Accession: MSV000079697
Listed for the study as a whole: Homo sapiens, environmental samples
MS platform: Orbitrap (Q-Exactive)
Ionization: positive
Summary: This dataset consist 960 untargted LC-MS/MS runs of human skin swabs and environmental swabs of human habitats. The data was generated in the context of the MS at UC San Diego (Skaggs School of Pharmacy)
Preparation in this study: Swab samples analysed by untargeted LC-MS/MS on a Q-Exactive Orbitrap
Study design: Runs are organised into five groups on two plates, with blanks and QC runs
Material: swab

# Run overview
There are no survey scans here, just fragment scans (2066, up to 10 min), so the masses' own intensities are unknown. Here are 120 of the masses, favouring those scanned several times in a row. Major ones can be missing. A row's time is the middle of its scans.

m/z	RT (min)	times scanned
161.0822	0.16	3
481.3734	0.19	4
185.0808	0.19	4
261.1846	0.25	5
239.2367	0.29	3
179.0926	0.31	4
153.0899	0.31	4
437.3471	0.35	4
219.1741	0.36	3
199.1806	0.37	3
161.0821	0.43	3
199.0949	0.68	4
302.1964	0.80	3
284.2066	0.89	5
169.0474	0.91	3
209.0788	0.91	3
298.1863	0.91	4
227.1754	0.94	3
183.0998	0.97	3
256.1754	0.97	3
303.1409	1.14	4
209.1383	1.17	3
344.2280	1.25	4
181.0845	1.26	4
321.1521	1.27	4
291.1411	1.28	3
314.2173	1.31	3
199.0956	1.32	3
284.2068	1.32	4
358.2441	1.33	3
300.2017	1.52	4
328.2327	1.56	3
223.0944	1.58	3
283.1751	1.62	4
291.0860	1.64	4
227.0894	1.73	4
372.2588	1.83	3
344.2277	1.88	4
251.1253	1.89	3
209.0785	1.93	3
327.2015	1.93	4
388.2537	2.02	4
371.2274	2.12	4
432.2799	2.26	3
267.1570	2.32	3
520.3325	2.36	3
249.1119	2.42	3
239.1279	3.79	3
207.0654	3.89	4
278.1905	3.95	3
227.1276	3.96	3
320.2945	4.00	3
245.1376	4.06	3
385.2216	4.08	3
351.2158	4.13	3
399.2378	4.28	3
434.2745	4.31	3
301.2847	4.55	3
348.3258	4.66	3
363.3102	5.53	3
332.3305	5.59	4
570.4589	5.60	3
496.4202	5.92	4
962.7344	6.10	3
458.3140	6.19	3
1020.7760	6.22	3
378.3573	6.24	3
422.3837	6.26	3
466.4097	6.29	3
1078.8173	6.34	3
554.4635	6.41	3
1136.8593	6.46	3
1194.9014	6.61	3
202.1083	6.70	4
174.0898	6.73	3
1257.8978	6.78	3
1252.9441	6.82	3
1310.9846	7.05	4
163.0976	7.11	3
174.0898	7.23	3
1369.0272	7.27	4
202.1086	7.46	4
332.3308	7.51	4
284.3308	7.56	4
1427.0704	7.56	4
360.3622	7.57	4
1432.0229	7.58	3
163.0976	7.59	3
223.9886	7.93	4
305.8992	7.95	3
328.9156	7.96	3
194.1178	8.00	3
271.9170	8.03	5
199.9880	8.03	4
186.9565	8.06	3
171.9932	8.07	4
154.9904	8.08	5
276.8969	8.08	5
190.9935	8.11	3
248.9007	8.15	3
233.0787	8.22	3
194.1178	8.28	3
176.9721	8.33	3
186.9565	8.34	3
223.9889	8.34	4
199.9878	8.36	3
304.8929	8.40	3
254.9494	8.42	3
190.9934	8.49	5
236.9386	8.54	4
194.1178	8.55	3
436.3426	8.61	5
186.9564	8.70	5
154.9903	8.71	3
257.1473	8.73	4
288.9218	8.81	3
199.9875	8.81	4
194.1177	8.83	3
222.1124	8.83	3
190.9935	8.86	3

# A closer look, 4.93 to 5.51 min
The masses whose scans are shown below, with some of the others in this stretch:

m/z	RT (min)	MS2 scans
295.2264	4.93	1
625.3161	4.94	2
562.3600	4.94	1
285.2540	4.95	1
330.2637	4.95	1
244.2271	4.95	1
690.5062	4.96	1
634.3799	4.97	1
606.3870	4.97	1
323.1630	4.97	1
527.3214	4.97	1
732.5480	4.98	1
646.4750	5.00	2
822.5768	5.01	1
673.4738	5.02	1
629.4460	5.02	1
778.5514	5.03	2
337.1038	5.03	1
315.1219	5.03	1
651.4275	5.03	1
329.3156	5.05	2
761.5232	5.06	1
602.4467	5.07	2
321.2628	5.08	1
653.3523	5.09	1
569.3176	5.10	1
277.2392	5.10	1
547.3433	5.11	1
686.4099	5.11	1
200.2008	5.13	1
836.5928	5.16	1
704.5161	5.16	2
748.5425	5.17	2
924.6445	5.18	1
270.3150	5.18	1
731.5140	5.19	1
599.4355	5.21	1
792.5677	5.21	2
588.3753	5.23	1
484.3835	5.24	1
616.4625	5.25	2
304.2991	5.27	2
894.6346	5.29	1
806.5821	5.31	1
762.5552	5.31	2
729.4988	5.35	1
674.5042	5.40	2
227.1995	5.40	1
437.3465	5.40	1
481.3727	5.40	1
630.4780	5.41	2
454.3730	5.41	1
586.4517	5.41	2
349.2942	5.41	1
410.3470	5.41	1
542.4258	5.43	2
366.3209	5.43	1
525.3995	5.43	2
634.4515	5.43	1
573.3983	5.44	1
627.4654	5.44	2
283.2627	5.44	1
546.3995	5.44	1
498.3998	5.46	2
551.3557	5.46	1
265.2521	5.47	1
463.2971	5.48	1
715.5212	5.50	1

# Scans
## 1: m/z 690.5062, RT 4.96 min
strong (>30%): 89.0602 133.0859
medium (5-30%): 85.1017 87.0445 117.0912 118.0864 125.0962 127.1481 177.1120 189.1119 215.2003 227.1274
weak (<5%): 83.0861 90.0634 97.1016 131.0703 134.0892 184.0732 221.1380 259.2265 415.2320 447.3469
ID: Candidate ion formulas, none certain: C37H73NO8P+, score 0.75. If right, neutral C37H72NO8P, [M+H]+. Under C37H73NO8P+: assigned product ions: 259.2265 C15H31O3+, 227.1274 C12H19O4+, 215.2003 C13H27O2+, 189.1119 C9H17O4+, 184.0732 C5H15NO4P+, 131.0703 C6H11O3+, 127.1481 C9H19+, 125.0962 C8H13O+, 118.0864 C5H12NO2+, 117.0912 C6H13O2+, 97.1016 C7H13+, 87.0445 C4H7O2+, 85.1017 C6H13+. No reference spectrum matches.

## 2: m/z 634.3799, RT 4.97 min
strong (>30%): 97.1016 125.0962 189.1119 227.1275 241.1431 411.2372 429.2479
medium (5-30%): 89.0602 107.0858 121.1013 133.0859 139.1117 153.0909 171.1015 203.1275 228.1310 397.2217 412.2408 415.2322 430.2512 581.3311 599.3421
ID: Best ion formula, uncertain: C31H56NO12+.
Peaks:
599.3421: C31H51O11+
581.3311: C31H49O10+
429.2479: C22H37O8+
415.2322: C21H35O8+
411.2372: C22H35O7+
397.2217: C21H33O7+
241.1431: C13H21O4+
227.1275: C12H19O4+
203.1275: C10H19O4+
189.1119: C9H17O4+
171.1015: C9H15O3+
153.0909: C9H13O2+
139.1117: C9H15O+
125.0962: C8H13O+
121.1013: C9H13+
107.0858: C8H11+
97.1016: C7H13+
89.0602: C4H9O2+

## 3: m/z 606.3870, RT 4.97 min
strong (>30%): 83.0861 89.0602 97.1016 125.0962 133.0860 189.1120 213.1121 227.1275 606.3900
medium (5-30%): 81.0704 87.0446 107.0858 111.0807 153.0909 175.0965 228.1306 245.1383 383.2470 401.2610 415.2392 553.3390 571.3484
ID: Neutral losses: H2O + NH3 to 571.3484. Small ions: 125.0962 C8H13O+, 111.0807 C7H11O+, 107.0858 C8H11+, 97.1016 C7H13+, 89.0602 C4H9O2+, 87.0446 C4H7O2+, 83.0861 C6H11+, 81.0704 C6H9+. Often a marker: 89.0602 (polyethylene glycol unit); isomers are possible. Formula: undetermined. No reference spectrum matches.

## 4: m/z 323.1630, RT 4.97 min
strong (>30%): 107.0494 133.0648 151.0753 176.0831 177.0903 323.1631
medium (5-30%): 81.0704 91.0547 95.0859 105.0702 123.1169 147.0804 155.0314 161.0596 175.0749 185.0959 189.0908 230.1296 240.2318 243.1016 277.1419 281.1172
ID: Neutral losses: C3H6 to 281.1172. Candidate ion formulas, none certain: C21H23O3+, score 0.55. Under C21H23O3+: fragments: 281.1172 C18H17O3+, 243.1016 C15H15O3+, 189.0908 C12H13O2+, 185.0959 C13H13O+, 177.0903 C11H13O2+, 175.0749 C11H11O2+, 161.0596 C10H9O2+, 151.0753 C9H11O2+, 147.0804 C10H11O+, 133.0648 C9H9O+, 123.1169 C9H15+, 107.0494 C7H7O+, 105.0702 C8H9+, 95.0859 C7H11+, 91.0547 C7H7+, 81.0704 C6H9+. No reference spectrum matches.

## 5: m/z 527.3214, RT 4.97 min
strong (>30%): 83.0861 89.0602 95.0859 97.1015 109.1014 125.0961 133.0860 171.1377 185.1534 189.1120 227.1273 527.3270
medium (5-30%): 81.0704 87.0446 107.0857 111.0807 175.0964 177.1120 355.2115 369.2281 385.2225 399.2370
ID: Best ion formula, uncertain: C28H47O9+. Another ion of the same compound would help confirm this.
Peaks:
527.3270: C28H47O9+ (precursor)
399.2370: C21H35O7+
385.2225: C20H33O7+
369.2281: C20H33O6+
355.2115: C19H31O6+
227.1273: C12H19O4+
189.1120: C9H17O4+
185.1534: C11H21O2+
177.1120: C8H17O4+
175.0964: C8H15O4+
171.1377: C10H19O2+
125.0961: C8H13O+
111.0807: C7H11O+
109.1014: C8H13+
107.0857: C8H11+
97.1015: C7H13+
95.0859: C7H11+
89.0602: C4H9O2+
87.0446: C4H7O2+
83.0861: C6H11+
81.0704: C6H9+

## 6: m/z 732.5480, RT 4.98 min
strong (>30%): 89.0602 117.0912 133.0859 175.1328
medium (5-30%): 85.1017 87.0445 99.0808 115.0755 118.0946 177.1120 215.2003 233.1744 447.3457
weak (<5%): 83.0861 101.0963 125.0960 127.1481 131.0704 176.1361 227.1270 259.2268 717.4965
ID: Ion C36H78NO13+, likely [M+NH4]+ of C36H74O13; structure open. Likely class: Organooxygen compounds.
Peaks:
259.2268: C15H31O3+
233.1744: C12H25O4+
227.1270: C12H19O4+
215.2003: C13H27O2+
177.1120: C8H17O4+
175.1328: C9H19O3+
117.0912: C6H13O2+
115.0755: C6H11O2+
99.0808: C6H11O+
89.0602: C4H9O2+
87.0445: C4H7O2+
85.1017: C6H13+

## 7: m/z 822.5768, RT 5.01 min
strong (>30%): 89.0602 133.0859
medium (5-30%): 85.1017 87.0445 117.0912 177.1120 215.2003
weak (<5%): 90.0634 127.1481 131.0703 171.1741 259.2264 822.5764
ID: Tentatively CCCCCCCCCOCCOCCOCCOCCOCCOCCOCCOCCOCCOCCOCCOCCOCCOCCOCCO or a related isomer (C39H80O16, [M+NH4]+). Likely class: Organooxygen compounds.
Structure candidates for C39H80O16 [M+NH4]+, most likely first:
CCCCCCCCCOCCOCCOCCOCCOCCOCCOCCOCCOCCOCCOCCOCCOCCOCCOCCO: 34%
CCCCCCC(C)COCCOCCOCCOCCOCCOCCOCCOCCOCCOCCOCCOCCOCCOCCOCCO (in silico): 3%
none of these: 63%
Peaks:
822.5764: C39H84NO16+ (precursor)
259.2264: C15H31O3+
215.2003: C13H27O2+
177.1120: C8H17O4+
131.0703: C6H11O3+
117.0912: C6H13O2+
89.0602: C4H9O2+
87.0445: C4H7O2+
85.1017: C6H13+

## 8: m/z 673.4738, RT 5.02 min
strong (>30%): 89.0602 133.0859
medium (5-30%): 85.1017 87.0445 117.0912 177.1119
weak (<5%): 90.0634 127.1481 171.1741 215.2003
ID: Tentatively CCCCCCCCCOCCOCCOCCOCCOCCOCCOCCOCCOCCOCCOCCOCCO or a related isomer (C33H68O13, [M+H]+).
Structure candidates for C33H68O13 [M+H]+, most likely first:
CCCCCCCCCOCCOCCOCCOCCOCCOCCOCCOCCOCCOCCOCCOCCO: 41%
none of these: 59%
Peaks:
177.1119: C8H17O4+
117.0912: C6H13O2+
89.0602: C4H9O2+
87.0445: C4H7O2+
85.1017: C6H13+

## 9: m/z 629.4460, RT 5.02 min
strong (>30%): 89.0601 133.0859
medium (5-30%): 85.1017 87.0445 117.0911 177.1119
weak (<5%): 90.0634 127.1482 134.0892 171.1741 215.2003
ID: Tentatively CCCCCCCCCOCCOCCOCCOCCOCCOCCOCCOCCOCCOCCOCCO or a related isomer (C31H64O12, [M+H]+).
Structure candidates for C31H64O12 [M+H]+, most likely first:
CCCCCCCCCOCCOCCOCCOCCOCCOCCOCCOCCOCCOCCOCCO: 38%
none of these: 62%
Peaks:
177.1119: C8H17O4+
117.0911: C6H13O2+
89.0601: C4H9O2+
87.0445: C4H7O2+
85.1017: C6H13+

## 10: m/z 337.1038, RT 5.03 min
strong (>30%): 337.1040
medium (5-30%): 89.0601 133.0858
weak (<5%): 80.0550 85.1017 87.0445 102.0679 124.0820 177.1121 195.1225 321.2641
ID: Best ion formula, uncertain: C18H18NaO5+.
Peaks:
337.1040: C18H18NaO5+ (precursor)
87.0445: C4H7O2+
85.1017: C6H13+

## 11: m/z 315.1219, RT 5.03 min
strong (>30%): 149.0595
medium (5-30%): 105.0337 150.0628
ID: [M+H]+ of C18H18O5; probably Diethylene glycol dibenzoate, O=C(OCCOCCOC(=O)c1ccccc1)c1ccccc1 or a near isomer.
Structure candidates for C18H18O5 [M+H]+, most likely first:
Diethylene glycol dibenzoate, O=C(OCCOCCOC(=O)c1ccccc1)c1ccccc1: 42%
none of these: 58%
Peaks:
149.0595: C9H9O2+
105.0337: C7H5O+

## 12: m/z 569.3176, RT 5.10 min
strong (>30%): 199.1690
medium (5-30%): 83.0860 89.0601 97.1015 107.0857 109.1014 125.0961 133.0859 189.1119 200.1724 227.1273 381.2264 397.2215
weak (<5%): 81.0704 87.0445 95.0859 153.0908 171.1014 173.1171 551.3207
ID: Small ions: 125.0961 C8H13O+, 109.1014 C8H13+, 107.0857 C8H11+, 97.1015 C7H13+, 89.0601 C4H9O2+, 83.0860 C6H11+. Often a marker: 89.0601 (polyethylene glycol unit); isomers are possible. Formula: undetermined. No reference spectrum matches.

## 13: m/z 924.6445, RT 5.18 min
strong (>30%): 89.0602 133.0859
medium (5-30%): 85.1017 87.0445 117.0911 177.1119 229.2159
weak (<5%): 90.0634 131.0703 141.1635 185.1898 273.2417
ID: Tentatively CCCCCCCCCCOCCOCCOCCOCCOCCOCCOCCOCCOCCOCCOCCOCCOCCOCCOCCOCCOCCO or a related isomer (C44H90O18, [M+NH4]+).
Structure candidates for C44H90O18 [M+NH4]+, most likely first:
CCCCCCCCCCOCCOCCOCCOCCOCCOCCOCCOCCOCCOCCOCCOCCOCCOCCOCCOCCOCCO: 41%
none of these: 59%
Peaks:
229.2159: C14H29O2+
177.1119: C8H17O4+
131.0703: C6H11O3+
117.0911: C6H13O2+
89.0602: C4H9O2+
87.0445: C4H7O2+
85.1017: C6H13+

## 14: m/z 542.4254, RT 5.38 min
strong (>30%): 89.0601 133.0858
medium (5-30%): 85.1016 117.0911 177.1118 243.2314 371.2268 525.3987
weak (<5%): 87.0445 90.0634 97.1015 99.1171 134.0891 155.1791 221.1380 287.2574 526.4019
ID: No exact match. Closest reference: Polidocanol, CCCCCCCCCCCCOCCOCCOCCOCCOCCOCCOCCOCCOCCO ([M+NH4]+ 600.4681), shifted by -58.0419 (-C3H6O). 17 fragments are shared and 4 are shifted. Likely C27H56O9, observed as [M+NH4]+. The scaffold is a hypothesis.
Peaks:
525.3987: C27H57O9+
371.2268: C16H35O9+
243.2314: C15H31O2+
221.1380: C10H21O5+
177.1118: C8H17O4+
155.1791: C11H23+
117.0911: C6H13O2+
99.1171: C7H15+
97.1015: C7H13+
89.0601: C4H9O2+
87.0445: C4H7O2+
85.1016: C6H13+

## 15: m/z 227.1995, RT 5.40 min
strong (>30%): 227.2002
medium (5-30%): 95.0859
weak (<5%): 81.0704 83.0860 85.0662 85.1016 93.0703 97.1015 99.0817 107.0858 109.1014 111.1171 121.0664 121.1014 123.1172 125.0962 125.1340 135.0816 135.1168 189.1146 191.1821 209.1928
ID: The ion is C14H27O2+.
Peaks:
227.2002: C14H27O2+ (precursor)
125.0962: C8H13O+
123.1172: C9H15+
121.1014: C9H13+
111.1171: C8H15+
109.1014: C8H13+
107.0858: C8H11+
97.1015: C7H13+
95.0859: C7H11+
93.0703: C7H9+
85.1016: C6H13+
83.0860: C6H11+
81.0704: C6H9+

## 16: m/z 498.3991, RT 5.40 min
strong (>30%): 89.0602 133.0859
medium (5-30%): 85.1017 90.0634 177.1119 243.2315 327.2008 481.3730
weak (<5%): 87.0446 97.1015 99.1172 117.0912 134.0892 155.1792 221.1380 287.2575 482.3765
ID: Tentatively CCCCCCCCCCCOCCOCCOCCOCCOCCOCCOCCO or a related isomer (C25H52O8, [M+NH4]+). Likely class: Organooxygen compounds.
Peaks:
481.3730: C25H53O8+
327.2008: C14H31O8+
243.2315: C15H31O2+
177.1119: C8H17O4+
117.0912: C6H13O2+
89.0602: C4H9O2+
85.1017: C6H13+

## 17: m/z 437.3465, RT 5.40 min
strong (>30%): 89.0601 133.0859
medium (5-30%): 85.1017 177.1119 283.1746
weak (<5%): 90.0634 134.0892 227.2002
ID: Ion C23H49O7+, likely [M+H]+ of C23H48O7; structure open. Likely class: Organooxygen compounds.
Structure candidates for C23H48O7 [M+H]+, most likely first:
CCCCCCCCCCCOCCOCCOCCOCCOCCOCCO: 47%
none of these: 53%
Peaks:
283.1746: C12H27O7+
177.1119: C8H17O4+
89.0601: C4H9O2+
85.1017: C6H13+

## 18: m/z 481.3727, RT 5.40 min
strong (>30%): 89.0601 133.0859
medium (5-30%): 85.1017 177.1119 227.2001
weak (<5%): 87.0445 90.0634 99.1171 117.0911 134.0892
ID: Elutes with scan 16, and the two masses fit one molecule, C25H52O8, as [M+NH4]+ there and [M+H]+ here. So this ion is probably C25H53O8+.
Peaks:
227.2001: C14H27O2+
177.1119: C8H17O4+
89.0601: C4H9O2+
85.1017: C6H13+

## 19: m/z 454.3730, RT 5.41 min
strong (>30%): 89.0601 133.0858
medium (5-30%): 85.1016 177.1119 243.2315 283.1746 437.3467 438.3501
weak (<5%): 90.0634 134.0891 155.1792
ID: Elutes with scan 17, and the two masses fit one molecule, C23H48O7, as [M+H]+ there and [M+NH4]+ here. Tentatively CCCCCCCCCCCOCCOCCOCCOCCOCCOCCO or a related isomer (C23H48O7, [M+NH4]+). Likely class: Organooxygen compounds.
Peaks:
437.3467: C23H49O7+
283.1746: C12H27O7+
243.2315: C15H31O2+
177.1119: C8H17O4+
89.0601: C4H9O2+
85.1016: C6H13+

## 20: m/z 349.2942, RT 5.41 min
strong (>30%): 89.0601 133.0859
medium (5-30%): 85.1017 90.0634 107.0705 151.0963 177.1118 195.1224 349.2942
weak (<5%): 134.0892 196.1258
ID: The ion is C19H41O5+. Likely class: Organooxygen compounds.
Peaks:
349.2942: C19H41O5+ (precursor)
195.1224: C8H19O5+
151.0963: C6H15O4+
107.0705: C4H11O3+
85.1017: C6H13+

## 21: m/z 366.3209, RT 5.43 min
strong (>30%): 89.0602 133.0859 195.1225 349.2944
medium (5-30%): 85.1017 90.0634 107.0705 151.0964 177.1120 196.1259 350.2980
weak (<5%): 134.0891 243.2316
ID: Ion C19H44NO5+, likely [M+NH4]+ of C19H40O5; structure open. Likely class: Organooxygen compounds.
Structure candidates for C19H40O5 [M+NH4]+, most likely first:
2-[2-[2-(2-undecoxyethoxy)ethoxy]ethoxy]ethanol, CCCCCCCCCCCOCCOCCOCCOCCO: 49%
none of these: 51%
Peaks:
349.2944: C19H41O5+
195.1225: C8H19O5+
151.0964: C6H15O4+
107.0705: C4H11O3+
85.1017: C6H13+

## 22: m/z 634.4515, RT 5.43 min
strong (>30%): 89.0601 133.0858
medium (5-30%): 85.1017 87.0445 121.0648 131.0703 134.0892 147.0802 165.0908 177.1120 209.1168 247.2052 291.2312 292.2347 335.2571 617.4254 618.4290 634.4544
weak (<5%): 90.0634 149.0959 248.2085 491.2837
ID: C33H60O10, seen as [M+NH4]+. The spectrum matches Nonoxynol-9, CCCCCCCCCc1ccc(OCCOCCOCCOCCOCCOCCOCCOCCOCCO)cc1 (MSI level 2). Class: Benzenoids / Phenol ethers.
Peaks:
634.4544: C33H64NO10+ (precursor)
617.4254: C33H61O10+
491.2837: C24H43O10+ from *c1ccc(OCCOCCOCCOCCOCCOCCOCCOCCOCCO)cc1
335.2571: C21H35O3+ from *CCOCCOCCOc1ccc(CCCCCCCCC)cc1
291.2312: C19H31O2+ from *CCOCCOc1ccc(CCCCCCCCC)cc1
247.2052: C17H27O+ from *CCOc1ccc(CCCCCCCCC)cc1
209.1168: C12H17O3+
177.1120: C8H17O4+ from *CCOCCOCCOCCO
165.0908: C10H13O2+
149.0959: C10H13O+
147.0802: C10H11O+
131.0703: C6H11O3+
121.0648: C8H9O+
89.0601: C4H9O2+ from *CCOCCO
87.0445: C4H7O2+
85.1017: C6H13+ from *CCCCCC

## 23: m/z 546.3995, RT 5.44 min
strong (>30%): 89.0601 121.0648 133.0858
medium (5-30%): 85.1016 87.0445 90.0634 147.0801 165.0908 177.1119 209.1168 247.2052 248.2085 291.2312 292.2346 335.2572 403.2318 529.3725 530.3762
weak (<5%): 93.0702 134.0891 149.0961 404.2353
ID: Tentatively CCCCCCCCCc1ccc(OCCOCCOCCOCCOCCOCCOCCO)cc1 or a related isomer (C29H52O8, [M+NH4]+). Likely class: Benzene and substituted derivatives.
Structure candidates for C29H52O8 [M+NH4]+, most likely first:
CCCCCCCCCc1ccc(OCCOCCOCCOCCOCCOCCOCCO)cc1: 22%
CCCCCCC(C)(C)c1ccc(OCCOCCOCCOCCOCCOCCOCCO)cc1: 18%
none of these: 60%
Peaks:
529.3725: C29H53O8+
403.2318: C20H35O8+
291.2312: C19H31O2+
247.2052: C17H27O+
209.1168: C12H17O3+
165.0908: C10H13O2+
149.0961: C10H13O+
147.0801: C10H11O+
121.0648: C8H9O+
93.0702: C7H9+
87.0445: C4H7O2+
85.1016: C6H13+

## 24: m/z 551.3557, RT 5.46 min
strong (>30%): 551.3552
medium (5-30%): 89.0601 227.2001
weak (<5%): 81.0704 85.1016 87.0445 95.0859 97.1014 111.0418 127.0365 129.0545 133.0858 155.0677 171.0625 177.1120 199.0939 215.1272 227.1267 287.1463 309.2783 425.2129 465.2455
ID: Elutes with scan 23, and the two masses fit one molecule, C29H52O8, as [M+NH4]+ there and [M+Na]+ here. The ion is then C29H52NaO8+.
Structure candidates for C29H52O8 [M+Na]+, most likely first:
CCCCCCC(C)(C)c1ccc(OCCOCCOCCOCCOCCOCCOCCO)cc1: 49%
CCC(C)(C)CC(C)(C)c1ccc(OCCOCCOCCOCCOCCOCCOCCO)cc1 (in silico): 4%
none of these: 47%
Peaks:
551.3552: C29H52NaO8+ (precursor)
465.2455: C23H38NaO8+
425.2129: C20H34NaO8+
309.2783: C20H37O2+
287.1463: C12H24NaO6+
227.2001: C14H27O2+
215.1272: C11H19O4+
199.0939: C8H16NaO4+
171.0625: C6H12NaO4+
155.0677: C6H12NaO3+
129.0545: C6H9O3+
127.0365: C4H8NaO3+
111.0418: C4H8NaO2+
97.1014: C7H13+
95.0859: C7H11+
87.0445: C4H7O2+
85.1016: C6H13+
81.0704: C6H9+

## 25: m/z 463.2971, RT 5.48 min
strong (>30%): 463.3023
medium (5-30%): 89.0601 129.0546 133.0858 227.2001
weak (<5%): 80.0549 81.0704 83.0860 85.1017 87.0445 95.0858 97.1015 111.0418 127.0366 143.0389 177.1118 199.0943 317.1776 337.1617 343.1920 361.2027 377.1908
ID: Small ions: 97.1015 C7H13+, 95.0858 C7H11+, 89.0601 C4H9O2+, 87.0445 C4H7O2+, 85.1017 C6H13+, 83.0860 C6H11+, 81.0704 C6H9+. Often a marker: 89.0601 (polyethylene glycol unit); isomers are possible. Formula: undetermined. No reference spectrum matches.

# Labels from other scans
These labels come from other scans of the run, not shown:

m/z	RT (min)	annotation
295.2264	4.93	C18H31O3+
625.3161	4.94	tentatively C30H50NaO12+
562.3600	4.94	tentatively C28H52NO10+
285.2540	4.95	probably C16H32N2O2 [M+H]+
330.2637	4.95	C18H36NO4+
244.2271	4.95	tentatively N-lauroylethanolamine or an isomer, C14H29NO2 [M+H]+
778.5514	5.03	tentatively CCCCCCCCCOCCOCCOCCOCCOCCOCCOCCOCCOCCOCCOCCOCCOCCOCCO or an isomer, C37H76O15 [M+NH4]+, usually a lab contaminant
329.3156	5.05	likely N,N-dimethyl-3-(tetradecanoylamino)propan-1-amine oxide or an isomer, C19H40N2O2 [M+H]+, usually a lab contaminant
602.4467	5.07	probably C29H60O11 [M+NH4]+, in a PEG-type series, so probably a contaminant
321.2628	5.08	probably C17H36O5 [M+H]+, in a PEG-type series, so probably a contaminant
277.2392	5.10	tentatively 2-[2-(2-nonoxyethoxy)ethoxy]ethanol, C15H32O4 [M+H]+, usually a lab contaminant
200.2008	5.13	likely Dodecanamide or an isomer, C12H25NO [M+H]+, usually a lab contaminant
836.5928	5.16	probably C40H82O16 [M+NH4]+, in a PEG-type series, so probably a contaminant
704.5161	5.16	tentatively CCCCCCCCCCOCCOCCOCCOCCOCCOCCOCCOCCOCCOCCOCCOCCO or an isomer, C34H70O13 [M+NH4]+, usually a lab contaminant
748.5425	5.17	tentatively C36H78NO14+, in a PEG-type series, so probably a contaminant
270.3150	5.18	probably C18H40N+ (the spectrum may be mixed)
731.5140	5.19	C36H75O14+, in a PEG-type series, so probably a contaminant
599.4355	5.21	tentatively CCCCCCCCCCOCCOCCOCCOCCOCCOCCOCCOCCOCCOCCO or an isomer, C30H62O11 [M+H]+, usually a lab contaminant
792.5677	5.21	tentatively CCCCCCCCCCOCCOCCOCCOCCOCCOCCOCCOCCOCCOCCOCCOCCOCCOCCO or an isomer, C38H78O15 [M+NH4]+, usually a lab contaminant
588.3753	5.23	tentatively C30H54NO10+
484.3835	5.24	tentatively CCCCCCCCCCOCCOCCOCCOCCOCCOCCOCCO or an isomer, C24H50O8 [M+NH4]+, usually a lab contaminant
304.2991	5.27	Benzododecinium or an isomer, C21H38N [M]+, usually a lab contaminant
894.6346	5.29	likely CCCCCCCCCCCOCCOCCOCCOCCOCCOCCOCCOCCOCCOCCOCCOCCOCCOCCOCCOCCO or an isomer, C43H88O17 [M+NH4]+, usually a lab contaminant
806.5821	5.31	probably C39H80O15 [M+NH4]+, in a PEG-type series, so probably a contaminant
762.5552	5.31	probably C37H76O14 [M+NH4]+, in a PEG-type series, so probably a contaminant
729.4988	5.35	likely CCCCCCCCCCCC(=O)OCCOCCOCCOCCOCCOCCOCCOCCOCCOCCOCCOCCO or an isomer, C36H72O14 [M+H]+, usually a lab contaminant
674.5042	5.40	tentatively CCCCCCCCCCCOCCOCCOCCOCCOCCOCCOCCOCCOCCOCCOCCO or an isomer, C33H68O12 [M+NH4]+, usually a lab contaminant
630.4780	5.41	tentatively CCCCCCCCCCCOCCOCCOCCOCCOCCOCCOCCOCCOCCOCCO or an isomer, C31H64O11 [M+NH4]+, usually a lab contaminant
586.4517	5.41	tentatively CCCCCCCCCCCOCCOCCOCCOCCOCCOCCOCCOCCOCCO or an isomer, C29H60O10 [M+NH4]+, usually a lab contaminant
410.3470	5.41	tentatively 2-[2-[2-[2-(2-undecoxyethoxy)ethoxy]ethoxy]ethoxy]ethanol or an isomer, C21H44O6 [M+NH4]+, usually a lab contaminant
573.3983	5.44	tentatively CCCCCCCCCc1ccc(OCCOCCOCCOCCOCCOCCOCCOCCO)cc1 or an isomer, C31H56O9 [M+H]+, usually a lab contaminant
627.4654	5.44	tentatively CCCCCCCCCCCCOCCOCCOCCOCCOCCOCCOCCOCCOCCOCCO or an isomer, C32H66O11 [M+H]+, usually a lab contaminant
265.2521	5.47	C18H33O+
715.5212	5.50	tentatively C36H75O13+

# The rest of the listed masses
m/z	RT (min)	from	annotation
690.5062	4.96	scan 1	not assigned
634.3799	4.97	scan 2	tentatively C31H56NO12+
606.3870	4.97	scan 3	not assigned
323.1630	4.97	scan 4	not assigned
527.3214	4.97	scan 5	tentatively C28H47O9+
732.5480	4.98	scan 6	probably C36H74O13 [M+NH4]+
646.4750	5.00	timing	probably [M+NH4]+ of the molecule that gives 629.4460 (tentatively CCCCCCCCCOCCOCCOCCOCCOCCOCCOCCOCCOCCOCCOCCO or an isomer), usually a lab contaminant
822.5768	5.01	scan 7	tentatively CCCCCCCCCOCCOCCOCCOCCOCCOCCOCCOCCOCCOCCOCCOCCOCCOCCOCCO or an isomer, C39H80O16 [M+NH4]+, usually a lab contaminant
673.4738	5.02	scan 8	tentatively CCCCCCCCCOCCOCCOCCOCCOCCOCCOCCOCCOCCOCCOCCOCCO or an isomer, C33H68O13 [M+H]+, usually a lab contaminant
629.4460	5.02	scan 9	tentatively CCCCCCCCCOCCOCCOCCOCCOCCOCCOCCOCCOCCOCCOCCO or an isomer, C31H64O12 [M+H]+, usually a lab contaminant
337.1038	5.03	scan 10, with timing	probably [M+Na]+ of the molecule that gives 315.1219 (likely Diethylene glycol dibenzoate or an isomer), usually a lab contaminant
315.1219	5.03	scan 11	likely Diethylene glycol dibenzoate or an isomer, C18H18O5 [M+H]+, usually a lab contaminant
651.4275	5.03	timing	probably [M+Na]+ of the molecule that gives 629.4460 (tentatively CCCCCCCCCOCCOCCOCCOCCOCCOCCOCCOCCOCCOCCOCCO or an isomer), usually a lab contaminant
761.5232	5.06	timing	probably [M+H]+ of the molecule that gives 778.5514 (C37H76O15), usually a lab contaminant
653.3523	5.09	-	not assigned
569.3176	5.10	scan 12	not assigned
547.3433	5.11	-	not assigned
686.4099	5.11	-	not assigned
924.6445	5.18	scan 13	tentatively CCCCCCCCCCOCCOCCOCCOCCOCCOCCOCCOCCOCCOCCOCCOCCOCCOCCOCCOCCOCCO or an isomer, C44H90O18 [M+NH4]+, usually a lab contaminant
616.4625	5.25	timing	probably [M+NH4]+ of the molecule that gives 599.4355 (tentatively CCCCCCCCCCOCCOCCOCCOCCOCCOCCOCCOCCOCCOCCO or an isomer), usually a lab contaminant
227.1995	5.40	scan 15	C14H27O2+
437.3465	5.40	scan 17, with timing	probably [M+H]+ of the molecule that gives 454.3730 (tentatively CCCCCCCCCCCOCCOCCOCCOCCOCCOCCO or an isomer), usually a lab contaminant
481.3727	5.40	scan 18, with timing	probably [M+H]+ of the molecule that gives 498.3998 (tentatively CCCCCCCCCCCOCCOCCOCCOCCOCCOCCOCCO or an isomer), usually a lab contaminant
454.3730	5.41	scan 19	tentatively CCCCCCCCCCCOCCOCCOCCOCCOCCOCCO or an isomer, C23H48O7 [M+NH4]+, usually a lab contaminant
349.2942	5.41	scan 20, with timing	probably [M+H]+ of the molecule that gives 366.3209 (C19H40O5), in a PEG-type series, so probably a contaminant
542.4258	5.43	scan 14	probably C27H56O9 [M+NH4]+, in a PEG-type series, so probably a contaminant
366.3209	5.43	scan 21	probably C19H40O5 [M+NH4]+, in a PEG-type series, so probably a contaminant
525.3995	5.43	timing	probably [M+H]+ of the molecule that gives 542.4258 (C27H56O9), in a PEG-type series, so probably a contaminant
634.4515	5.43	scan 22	putatively Nonoxynol-9, C33H60O10 [M+NH4]+, usually a lab contaminant
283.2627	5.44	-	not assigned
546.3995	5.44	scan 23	tentatively CCCCCCCCCc1ccc(OCCOCCOCCOCCOCCOCCOCCO)cc1 or an isomer, C29H52O8 [M+NH4]+, usually a lab contaminant
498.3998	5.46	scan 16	tentatively CCCCCCCCCCCOCCOCCOCCOCCOCCOCCOCCO or an isomer, C25H52O8 [M+NH4]+, usually a lab contaminant
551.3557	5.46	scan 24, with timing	probably [M+Na]+ of the molecule that gives 546.3995 (tentatively CCCCCCCCCc1ccc(OCCOCCOCCOCCOCCOCCOCCO)cc1 or an isomer), usually a lab contaminant
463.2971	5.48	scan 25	not assigned

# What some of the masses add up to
- At 5.02 min, 3 masses probably come from one molecule, tentatively CCCCCCCCCOCCOCCOCCOCCOCCOCCOCCOCCOCCOCCOCCO or an isomer (C31H64O12), usually a lab contaminant: 629.4460 [M+H]+, 651.4275 [M+Na]+ and 646.4750 [M+NH4]+.
- At 5.03 min, 2 masses probably come from one molecule, tentatively CCCCCCCCCOCCOCCOCCOCCOCCOCCOCCOCCOCCOCCOCCOCCOCCOCCO or an isomer (C37H76O15), usually a lab contaminant: 778.5514 [M+NH4]+ and 761.5232 [M+H]+.
- At 5.03 min, 2 masses probably come from one molecule, likely Diethylene glycol dibenzoate or an isomer (C18H18O5), usually a lab contaminant: 315.1219 [M+H]+ and 337.1038 [M+Na]+.
- At 5.21 min, 2 masses probably come from one molecule, tentatively CCCCCCCCCCOCCOCCOCCOCCOCCOCCOCCOCCOCCOCCO or an isomer (C30H62O11), usually a lab contaminant: 599.4355 [M+H]+ and 616.4625 [M+NH4]+.
- At 5.41 min, 2 masses probably come from one molecule, tentatively CCCCCCCCCCCOCCOCCOCCOCCOCCOCCO or an isomer (C23H48O7), usually a lab contaminant: 454.3730 [M+NH4]+ and 437.3465 [M+H]+.
- At 5.43 min, 2 masses probably come from one molecule, C27H56O9, in a PEG-type series, so probably a contaminant: 542.4258 [M+NH4]+ and 525.3995 [M+H]+.
- At 5.43 min, 2 masses probably come from one molecule, C19H40O5, in a PEG-type series, so probably a contaminant: 366.3209 [M+NH4]+ and 349.2942 [M+H]+.
- At 5.44 min, 2 masses probably come from one molecule, tentatively CCCCCCCCCc1ccc(OCCOCCOCCOCCOCCOCCOCCO)cc1 or an isomer (C29H52O8), usually a lab contaminant: 546.3995 [M+NH4]+ and 551.3557 [M+Na]+.
- At 5.46 min, 2 masses probably come from one molecule, tentatively CCCCCCCCCCCOCCOCCOCCOCCOCCOCCOCCO or an isomer (C25H52O8), usually a lab contaminant: 498.3998 [M+NH4]+ and 481.3727 [M+H]+.